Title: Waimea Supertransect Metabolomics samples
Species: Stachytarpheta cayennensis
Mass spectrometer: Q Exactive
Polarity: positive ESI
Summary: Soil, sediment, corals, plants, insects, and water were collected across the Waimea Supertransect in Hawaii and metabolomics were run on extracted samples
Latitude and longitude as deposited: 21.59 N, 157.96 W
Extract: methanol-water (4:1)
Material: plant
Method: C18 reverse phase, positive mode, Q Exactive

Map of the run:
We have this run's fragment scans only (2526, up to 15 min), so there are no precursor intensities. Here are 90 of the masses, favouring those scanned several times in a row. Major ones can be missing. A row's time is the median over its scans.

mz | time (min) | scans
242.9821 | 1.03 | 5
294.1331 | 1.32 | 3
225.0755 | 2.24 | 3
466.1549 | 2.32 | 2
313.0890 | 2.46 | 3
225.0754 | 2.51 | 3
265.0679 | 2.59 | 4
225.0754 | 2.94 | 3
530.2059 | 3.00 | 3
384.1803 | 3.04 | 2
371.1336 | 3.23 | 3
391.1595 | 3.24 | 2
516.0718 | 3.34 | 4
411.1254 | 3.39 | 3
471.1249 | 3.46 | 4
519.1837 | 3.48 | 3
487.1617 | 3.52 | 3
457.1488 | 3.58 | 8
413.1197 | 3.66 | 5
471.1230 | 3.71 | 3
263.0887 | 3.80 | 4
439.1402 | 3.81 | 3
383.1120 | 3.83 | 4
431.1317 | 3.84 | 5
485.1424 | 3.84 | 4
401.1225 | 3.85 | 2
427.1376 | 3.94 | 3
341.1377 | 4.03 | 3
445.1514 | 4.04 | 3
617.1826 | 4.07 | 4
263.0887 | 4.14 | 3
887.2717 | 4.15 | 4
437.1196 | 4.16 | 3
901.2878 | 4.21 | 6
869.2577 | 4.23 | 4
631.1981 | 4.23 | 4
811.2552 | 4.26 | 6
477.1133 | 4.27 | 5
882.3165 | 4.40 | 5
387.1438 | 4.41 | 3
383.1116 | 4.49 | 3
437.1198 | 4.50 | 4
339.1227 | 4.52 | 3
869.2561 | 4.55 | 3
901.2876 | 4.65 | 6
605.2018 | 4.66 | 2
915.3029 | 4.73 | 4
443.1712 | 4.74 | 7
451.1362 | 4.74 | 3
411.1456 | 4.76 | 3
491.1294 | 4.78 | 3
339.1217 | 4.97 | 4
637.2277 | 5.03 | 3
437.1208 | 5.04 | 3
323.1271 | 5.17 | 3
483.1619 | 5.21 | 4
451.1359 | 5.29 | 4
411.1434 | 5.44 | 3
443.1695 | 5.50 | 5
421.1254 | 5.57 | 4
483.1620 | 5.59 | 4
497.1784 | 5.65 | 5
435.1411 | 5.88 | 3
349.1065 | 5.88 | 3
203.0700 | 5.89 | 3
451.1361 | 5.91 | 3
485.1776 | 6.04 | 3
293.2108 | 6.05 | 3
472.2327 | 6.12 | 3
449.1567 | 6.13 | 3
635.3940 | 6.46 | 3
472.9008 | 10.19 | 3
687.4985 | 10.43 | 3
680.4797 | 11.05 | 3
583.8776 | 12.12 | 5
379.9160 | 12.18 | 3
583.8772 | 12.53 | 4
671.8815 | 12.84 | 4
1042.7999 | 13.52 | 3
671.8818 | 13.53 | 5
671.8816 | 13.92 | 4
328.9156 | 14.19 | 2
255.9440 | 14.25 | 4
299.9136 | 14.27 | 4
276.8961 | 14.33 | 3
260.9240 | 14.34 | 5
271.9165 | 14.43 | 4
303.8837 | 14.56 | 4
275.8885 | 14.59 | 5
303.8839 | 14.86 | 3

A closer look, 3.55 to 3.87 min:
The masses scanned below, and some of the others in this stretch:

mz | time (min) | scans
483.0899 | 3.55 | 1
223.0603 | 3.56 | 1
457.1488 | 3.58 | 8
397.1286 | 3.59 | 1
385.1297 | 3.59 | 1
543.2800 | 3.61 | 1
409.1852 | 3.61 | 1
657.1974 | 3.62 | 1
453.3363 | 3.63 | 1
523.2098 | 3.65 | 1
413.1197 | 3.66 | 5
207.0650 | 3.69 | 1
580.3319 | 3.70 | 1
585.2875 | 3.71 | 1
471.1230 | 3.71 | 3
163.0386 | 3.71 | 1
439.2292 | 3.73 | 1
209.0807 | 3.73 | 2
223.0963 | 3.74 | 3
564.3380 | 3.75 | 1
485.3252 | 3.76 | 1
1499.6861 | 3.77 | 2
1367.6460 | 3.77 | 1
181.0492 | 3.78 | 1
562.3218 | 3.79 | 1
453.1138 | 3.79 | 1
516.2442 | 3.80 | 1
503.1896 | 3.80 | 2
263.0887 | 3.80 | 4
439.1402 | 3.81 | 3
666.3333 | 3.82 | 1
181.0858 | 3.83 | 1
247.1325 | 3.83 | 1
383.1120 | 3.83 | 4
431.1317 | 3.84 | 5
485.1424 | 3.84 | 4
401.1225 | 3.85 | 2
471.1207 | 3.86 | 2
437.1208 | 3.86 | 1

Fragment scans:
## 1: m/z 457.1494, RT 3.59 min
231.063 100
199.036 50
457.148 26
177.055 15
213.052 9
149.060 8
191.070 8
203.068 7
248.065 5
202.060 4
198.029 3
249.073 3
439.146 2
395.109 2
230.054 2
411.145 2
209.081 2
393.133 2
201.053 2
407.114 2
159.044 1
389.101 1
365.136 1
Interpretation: No annotation.

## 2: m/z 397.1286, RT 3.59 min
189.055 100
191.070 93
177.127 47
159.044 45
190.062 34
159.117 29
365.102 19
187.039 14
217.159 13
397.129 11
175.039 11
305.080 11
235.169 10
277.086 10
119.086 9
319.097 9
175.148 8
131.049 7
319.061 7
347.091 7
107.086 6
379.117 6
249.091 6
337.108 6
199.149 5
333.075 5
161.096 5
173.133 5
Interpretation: Composition C22H21O7+; not identified further.
Fragment ions:
m/z 107.086 C8H11+
m/z 119.086 C9H11+
m/z 131.049 C9H7O+
m/z 159.044 C10H7O2+
m/z 159.117 C12H15+
m/z 161.096 C11H13O+
m/z 175.039 C10H7O3+
m/z 187.039 C11H7O3+
m/z 189.055 C11H9O3+
m/z 190.062 C11H10O3+•
m/z 191.070 C11H11O3+
m/z 249.091 C17H13O2+
m/z 277.086 C18H13O3+
m/z 305.080 C19H13O4+ (loss of C3H8O3)
m/z 319.061 C19H11O5+
m/z 319.097 C20H15O4+ (loss of C2H6O3)
m/z 333.075 C20H13O5+
m/z 337.108 C20H17O5+ (loss of C2H4O2)
m/z 365.102 C21H17O6+ (loss of CH4O)
m/z 379.117 C22H19O6+ (loss of H2O)
m/z 397.129 C22H21O7+ precursor
Candidates for C22H20O7 [M+H]+, with the chance of each:
Preussomerin YT2, COC1CCC23Oc4cccc5c4C(Oc4ccc(O)c1c42)(O3)C(OC)CC5=O, p=12%
COC(=O)C1=COC2OC3C(=Cc4ccc(C)c(OC)c4)C(=O)OC34C=CC1C24, p=3%
not listed, p=85%

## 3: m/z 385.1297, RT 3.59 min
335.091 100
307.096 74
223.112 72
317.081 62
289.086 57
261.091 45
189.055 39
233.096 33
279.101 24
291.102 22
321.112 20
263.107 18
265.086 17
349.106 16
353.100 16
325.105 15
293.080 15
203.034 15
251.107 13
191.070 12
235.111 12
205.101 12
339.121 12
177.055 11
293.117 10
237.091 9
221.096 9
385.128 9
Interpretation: Likely formula C21H20O7 ([M+H]+, ion C21H21O7+).
Fragment ions:
m/z 177.055 C10H9O3+
m/z 189.055 C11H9O3+
m/z 191.070 C11H11O3+
m/z 203.034 C11H7O4+
m/z 205.101 C16H13+
m/z 221.096 C16H13O+
m/z 223.112 C16H15O+
m/z 233.096 C17H13O+
m/z 235.111 C17H15O+
m/z 237.091 C16H13O2+
m/z 251.107 C17H15O2+
m/z 261.091 C18H13O2+
m/z 263.107 C18H15O2+
m/z 265.086 C17H13O3+
m/z 279.101 C18H15O3+
m/z 289.086 C19H13O3+
m/z 291.102 C19H15O3+ (loss of C2H6O4)
m/z 293.080 C18H13O4+ (loss of C3H8O3)
m/z 293.117 C19H17O3+ (loss of C2H4O4)
m/z 307.096 C19H15O4+ (loss of C2H6O3)
m/z 317.081 C20H13O4+
m/z 321.112 C20H17O4+ (loss of CH2O2 + H2O)
m/z 385.128 C21H21O7+ precursor

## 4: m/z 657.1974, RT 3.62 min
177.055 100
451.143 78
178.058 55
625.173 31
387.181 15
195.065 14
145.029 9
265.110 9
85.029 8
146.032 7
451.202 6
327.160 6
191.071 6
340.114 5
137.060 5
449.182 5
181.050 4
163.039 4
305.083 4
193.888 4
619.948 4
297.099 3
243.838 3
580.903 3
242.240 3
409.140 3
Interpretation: Neutral losses: CH4O to 625.173. Small ions: 85.029 C4H5O2+.

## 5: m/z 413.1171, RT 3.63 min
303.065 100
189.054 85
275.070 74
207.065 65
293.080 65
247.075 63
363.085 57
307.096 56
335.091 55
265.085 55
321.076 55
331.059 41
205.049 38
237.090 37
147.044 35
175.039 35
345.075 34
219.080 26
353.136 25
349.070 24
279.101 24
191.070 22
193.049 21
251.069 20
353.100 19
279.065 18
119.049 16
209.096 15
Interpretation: Likely metal adduct ion.

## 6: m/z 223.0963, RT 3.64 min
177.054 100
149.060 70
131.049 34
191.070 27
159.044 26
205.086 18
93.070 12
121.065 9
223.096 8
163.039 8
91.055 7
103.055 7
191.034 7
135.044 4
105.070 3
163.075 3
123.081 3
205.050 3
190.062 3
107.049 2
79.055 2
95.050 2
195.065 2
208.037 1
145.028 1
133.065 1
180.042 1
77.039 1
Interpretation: Composition C12H15O4+; not identified further.
Fragment ions:
m/z 91.055 C7H7+
m/z 93.070 C7H9+
m/z 103.055 C8H7+
m/z 121.065 C8H9O+
m/z 131.049 C9H7O+ (loss of C3H8O3)
m/z 149.060 C9H9O2+ (loss of C3H6O2)
m/z 159.044 C10H7O2+
m/z 163.039 C9H7O3+ (loss of C3H8O)
m/z 177.054 C10H9O3+ (loss of C2H6O)
m/z 191.070 C11H11O3+ (loss of CH4O)
m/z 205.086 C12H13O3+ (loss of H2O)
m/z 223.096 C12H15O4+ precursor

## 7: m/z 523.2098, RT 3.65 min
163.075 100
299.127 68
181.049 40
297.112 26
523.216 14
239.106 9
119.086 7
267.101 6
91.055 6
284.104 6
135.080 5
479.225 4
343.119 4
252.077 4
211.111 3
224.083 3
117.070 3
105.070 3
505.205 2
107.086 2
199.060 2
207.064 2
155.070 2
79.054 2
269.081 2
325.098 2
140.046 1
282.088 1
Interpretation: Ranked ion formulas (unconfirmed): C33H31O6+ 0.15. Small ions: 135.080 C9H11O+, 119.086 C9H11+, 91.055 C7H7+.

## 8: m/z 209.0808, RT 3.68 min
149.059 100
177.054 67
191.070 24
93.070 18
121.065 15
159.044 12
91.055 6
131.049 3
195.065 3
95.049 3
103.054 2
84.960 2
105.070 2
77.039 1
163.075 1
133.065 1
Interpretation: Composition C11H13O4+; not identified further.
Fragment ions:
m/z 91.055 C7H7+
m/z 93.070 C7H9+
m/z 121.065 C8H9O+ (loss of C3H4O3)
m/z 149.059 C9H9O2+ (loss of C2H4O2)
m/z 159.044 C10H7O2+
m/z 177.054 C10H9O3+ (loss of CH4O)
m/z 191.070 C11H11O3+ (loss of H2O)

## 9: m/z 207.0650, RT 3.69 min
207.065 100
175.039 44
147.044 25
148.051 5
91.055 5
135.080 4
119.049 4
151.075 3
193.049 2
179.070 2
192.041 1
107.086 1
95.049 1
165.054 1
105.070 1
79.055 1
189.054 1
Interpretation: Composition C11H11O4+; not identified further.
Fragment ions:
m/z 91.055 C7H7+
m/z 119.049 C8H7O+ (loss of C3H4O3)
m/z 135.080 C9H11O+ (loss of C2O3)
m/z 147.044 C9H7O2+ (loss of C2H4O2)
m/z 148.051 C9H8O2+•
m/z 151.075 C9H11O2+ (loss of C2O2)
m/z 175.039 C10H7O3+ (loss of CH4O)
m/z 179.070 C10H11O3+ (loss of CO)
m/z 193.049 C10H9O4+ (loss of CH2)
m/z 207.065 C11H11O4+ precursor

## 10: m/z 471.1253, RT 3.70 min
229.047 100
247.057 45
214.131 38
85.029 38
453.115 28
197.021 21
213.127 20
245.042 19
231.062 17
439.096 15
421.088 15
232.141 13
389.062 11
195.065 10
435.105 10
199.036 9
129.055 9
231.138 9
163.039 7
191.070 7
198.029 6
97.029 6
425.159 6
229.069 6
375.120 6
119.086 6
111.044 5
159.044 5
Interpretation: Likely formula C22H24O10 ([M+Na]+, ion C22H24NaO10+). This scan alone may not settle the call.
Fragment ions:
m/z 85.029 C4H5O2+
m/z 97.029 C5H5O2+
m/z 111.044 C6H7O2+
m/z 119.086 C9H11+
m/z 129.055 C6H9O3+
m/z 159.044 C10H7O2+
m/z 163.039 C9H7O3+
m/z 191.070 C11H11O3+
m/z 195.065 C10H11O4+
m/z 197.021 C10H6NaO3+
m/z 199.036 C10H8NaO3+
m/z 213.127 C15H17O+
m/z 229.047 C11H10NaO4+
m/z 229.069 C8H14NaO6+
m/z 231.062 C11H12NaO4+
m/z 231.138 C15H19O2+
m/z 245.042 C11H10NaO5+
m/z 247.057 C11H12NaO5+
m/z 375.120 C21H20NaO5+ (loss of CH4O5)
m/z 453.115 C22H22NaO9+ (loss of H2O)

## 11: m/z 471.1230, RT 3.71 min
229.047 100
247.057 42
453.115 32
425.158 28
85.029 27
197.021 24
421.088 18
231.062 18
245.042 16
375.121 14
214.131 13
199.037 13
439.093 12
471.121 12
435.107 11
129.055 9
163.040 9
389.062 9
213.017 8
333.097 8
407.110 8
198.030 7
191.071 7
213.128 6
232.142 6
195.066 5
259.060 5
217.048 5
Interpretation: Small ions: 129.055 C6H9O3+, 85.029 C4H5O2+.

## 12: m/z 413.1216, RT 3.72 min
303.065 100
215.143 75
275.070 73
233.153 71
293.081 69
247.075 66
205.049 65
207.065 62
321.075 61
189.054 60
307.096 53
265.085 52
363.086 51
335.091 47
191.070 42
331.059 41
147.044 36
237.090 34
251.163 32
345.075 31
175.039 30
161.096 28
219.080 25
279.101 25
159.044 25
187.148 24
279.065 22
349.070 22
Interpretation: Likely metal adduct ion.

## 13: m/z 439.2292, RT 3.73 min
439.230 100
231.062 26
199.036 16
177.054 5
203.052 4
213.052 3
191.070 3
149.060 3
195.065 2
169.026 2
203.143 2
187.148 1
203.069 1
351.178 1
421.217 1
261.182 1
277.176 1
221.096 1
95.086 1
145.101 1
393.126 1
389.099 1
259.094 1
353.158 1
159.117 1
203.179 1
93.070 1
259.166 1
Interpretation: Best ion formula, uncertain: C21H36NaO8+. This scan alone may not settle the call.
Fragment ions:
m/z 149.060 C9H9O2+
m/z 177.054 C10H9O3+
m/z 187.148 C14H19+
m/z 191.070 C11H11O3+
m/z 195.065 C10H11O4+
m/z 203.052 C6H12NaO6+
m/z 203.069 C10H12NaO3+
m/z 203.143 C14H19O+
m/z 261.182 C15H26NaO2+
m/z 351.178 C17H28NaO6+ (loss of C4H8O2)
m/z 439.230 C21H36NaO8+ precursor

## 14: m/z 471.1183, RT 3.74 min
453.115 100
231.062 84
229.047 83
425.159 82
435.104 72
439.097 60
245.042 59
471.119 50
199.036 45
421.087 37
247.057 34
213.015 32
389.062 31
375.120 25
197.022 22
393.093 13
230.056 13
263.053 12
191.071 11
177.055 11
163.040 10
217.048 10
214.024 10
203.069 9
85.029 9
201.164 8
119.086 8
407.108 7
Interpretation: Small ions: 119.086 C9H11+.

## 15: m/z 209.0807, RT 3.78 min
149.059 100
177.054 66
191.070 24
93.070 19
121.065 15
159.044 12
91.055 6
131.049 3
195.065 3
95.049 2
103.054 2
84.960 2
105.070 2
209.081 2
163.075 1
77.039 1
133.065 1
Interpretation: Composition C11H13O4+; not identified further.
Fragment ions:
m/z 91.055 C7H7+
m/z 93.070 C7H9+
m/z 121.065 C8H9O+ (loss of C3H4O3)
m/z 149.059 C9H9O2+ (loss of C2H4O2)
m/z 159.044 C10H7O2+
m/z 177.054 C10H9O3+ (loss of CH4O)
m/z 191.070 C11H11O3+ (loss of H2O)
m/z 209.081 C11H13O4+ precursor

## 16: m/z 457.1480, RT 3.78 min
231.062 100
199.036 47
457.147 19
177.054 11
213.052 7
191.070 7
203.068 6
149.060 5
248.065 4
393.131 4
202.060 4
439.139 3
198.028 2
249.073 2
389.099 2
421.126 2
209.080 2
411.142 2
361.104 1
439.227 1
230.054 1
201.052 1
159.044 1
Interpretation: Best ion formula, uncertain: C22H26NaO9+. This scan alone may not settle the call.
Fragment ions:
m/z 149.060 C9H9O2+
m/z 177.054 C10H9O3+
m/z 191.070 C11H11O3+
m/z 199.036 C10H8NaO3+
m/z 203.068 C10H12NaO3+
m/z 213.052 C11H10NaO3+
m/z 231.062 C11H12NaO4+
m/z 457.147 C22H26NaO9+ precursor
Candidates for C22H26O9 [M+Na]+, with the chance of each:
COc1cc(C(=O)C(CO)Oc2c(OC)cc(C=CCO)cc2OC)cc(OC)c1O (in silico), p=7%
COc1cc(C(O)C(CO)Oc2c(OC)cc(C=CCO)cc2OC)cc2c1OCO2 (in silico), p=3%
not listed, p=90%

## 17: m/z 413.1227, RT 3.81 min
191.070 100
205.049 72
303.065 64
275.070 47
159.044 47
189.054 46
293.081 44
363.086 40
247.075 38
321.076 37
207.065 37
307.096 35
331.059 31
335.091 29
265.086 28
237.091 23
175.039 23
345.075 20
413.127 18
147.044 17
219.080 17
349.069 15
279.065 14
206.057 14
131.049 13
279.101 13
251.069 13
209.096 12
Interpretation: Composition C22H21O8+; not identified further.
Fragment ions:
m/z 131.049 C9H7O+
m/z 147.044 C9H7O2+
m/z 159.044 C10H7O2+
m/z 175.039 C10H7O3+
m/z 189.054 C11H9O3+
m/z 191.070 C11H11O3+
m/z 205.049 C11H9O4+
m/z 206.057 C11H10O4+•
m/z 207.065 C11H11O4+
m/z 209.096 C15H13O+
m/z 219.080 C16H11O+
m/z 237.091 C16H13O2+
m/z 247.075 C17H11O2+
m/z 265.086 C17H13O3+
m/z 275.070 C18H11O3+
m/z 279.065 C17H11O4+
m/z 279.101 C18H15O3+
m/z 293.081 C18H13O4+
m/z 303.065 C19H11O4+
m/z 321.076 C19H13O5+ (loss of C3H8O3)
m/z 331.059 C20H11O5+
m/z 335.091 C20H15O5+ (loss of C2H6O3)
m/z 345.075 C21H13O5+
m/z 363.086 C21H15O6+
m/z 413.127 C22H21O8+ precursor

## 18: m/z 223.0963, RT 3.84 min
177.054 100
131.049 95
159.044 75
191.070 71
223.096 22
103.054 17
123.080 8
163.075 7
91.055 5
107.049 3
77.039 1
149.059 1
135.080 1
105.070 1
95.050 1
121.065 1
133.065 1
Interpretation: Likely formula C12H14O4 ([M+H]+, ion C12H15O4+).
Fragment ions:
m/z 91.055 C7H7+
m/z 103.054 C8H7+
m/z 123.080 C8H11O+
m/z 131.049 C9H7O+ (loss of C3H8O3)
m/z 159.044 C10H7O2+
m/z 163.075 C10H11O2+ (loss of C2H4O2)
m/z 177.054 C10H9O3+ (loss of C2H6O)
m/z 191.070 C11H11O3+ (loss of CH4O)
m/z 223.096 C12H15O4+ precursor
Candidates for C12H14O4 [M+H]+, with the chance of each:
dimethyl 2-benzylpropanedioate, COC(=O)C(Cc1ccccc1)C(=O)OC, p=6%
dimethyl 3,3a,6,6a-tetrahydropentalene-1,4-dicarboxylate, COC(=O)C1=CCC2C(C(=O)OC)=CCC12, p=4%
not listed, p=90%

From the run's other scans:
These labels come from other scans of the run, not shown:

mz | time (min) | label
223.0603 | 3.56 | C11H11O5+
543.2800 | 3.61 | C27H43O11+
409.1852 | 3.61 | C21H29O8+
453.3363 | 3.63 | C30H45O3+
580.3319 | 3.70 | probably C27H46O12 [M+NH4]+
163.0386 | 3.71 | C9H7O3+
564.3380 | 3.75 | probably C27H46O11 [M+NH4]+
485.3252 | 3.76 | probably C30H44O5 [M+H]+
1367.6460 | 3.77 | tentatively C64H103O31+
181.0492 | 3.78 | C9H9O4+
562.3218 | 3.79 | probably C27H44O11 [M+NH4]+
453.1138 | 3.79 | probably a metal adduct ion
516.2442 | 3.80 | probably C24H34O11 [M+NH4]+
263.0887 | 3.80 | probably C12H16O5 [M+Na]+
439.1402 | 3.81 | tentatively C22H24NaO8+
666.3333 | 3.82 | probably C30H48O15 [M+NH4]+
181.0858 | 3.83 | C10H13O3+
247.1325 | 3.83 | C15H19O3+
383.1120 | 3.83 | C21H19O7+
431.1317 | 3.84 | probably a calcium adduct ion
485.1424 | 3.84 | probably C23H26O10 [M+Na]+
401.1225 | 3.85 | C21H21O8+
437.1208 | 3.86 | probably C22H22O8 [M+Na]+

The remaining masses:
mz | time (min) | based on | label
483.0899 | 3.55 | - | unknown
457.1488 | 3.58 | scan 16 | tentatively C22H26NaO9+
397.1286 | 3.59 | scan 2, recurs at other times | C22H21O7+ (perhaps background, or a peak's tail)
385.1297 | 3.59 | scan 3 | probably C21H20O7 [M+H]+
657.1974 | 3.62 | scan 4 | unknown
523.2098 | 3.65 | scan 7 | unknown
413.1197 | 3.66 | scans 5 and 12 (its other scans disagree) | probably a metal adduct ion
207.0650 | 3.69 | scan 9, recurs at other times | C11H11O4+ (perhaps background, or a peak's tail)
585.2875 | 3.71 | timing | probably [M+Na]+ of the molecule that gives 580.3319 (C27H46O12)
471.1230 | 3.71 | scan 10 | probably C22H24O10 [M+Na]+
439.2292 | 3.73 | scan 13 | tentatively C21H36NaO8+
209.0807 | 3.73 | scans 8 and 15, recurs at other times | C11H13O4+ (perhaps background, or a peak's tail)
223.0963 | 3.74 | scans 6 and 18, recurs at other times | probably C12H14O4 [M+H]+ (perhaps background, or a peak's tail)
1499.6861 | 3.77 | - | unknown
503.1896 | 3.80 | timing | probably [2M+Na]+ of the molecule that gives 263.0887 (C12H16O5)
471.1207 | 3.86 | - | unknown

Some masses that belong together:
- At 3.70 min, 2 masses probably come from one molecule, C27H46O12: 580.3319 [M+NH4]+ and 585.2875 [M+Na]+.
- At 3.80 min, 2 masses probably come from one molecule, C12H16O5: 263.0887 [M+Na]+ and 503.1896 [2M+Na]+.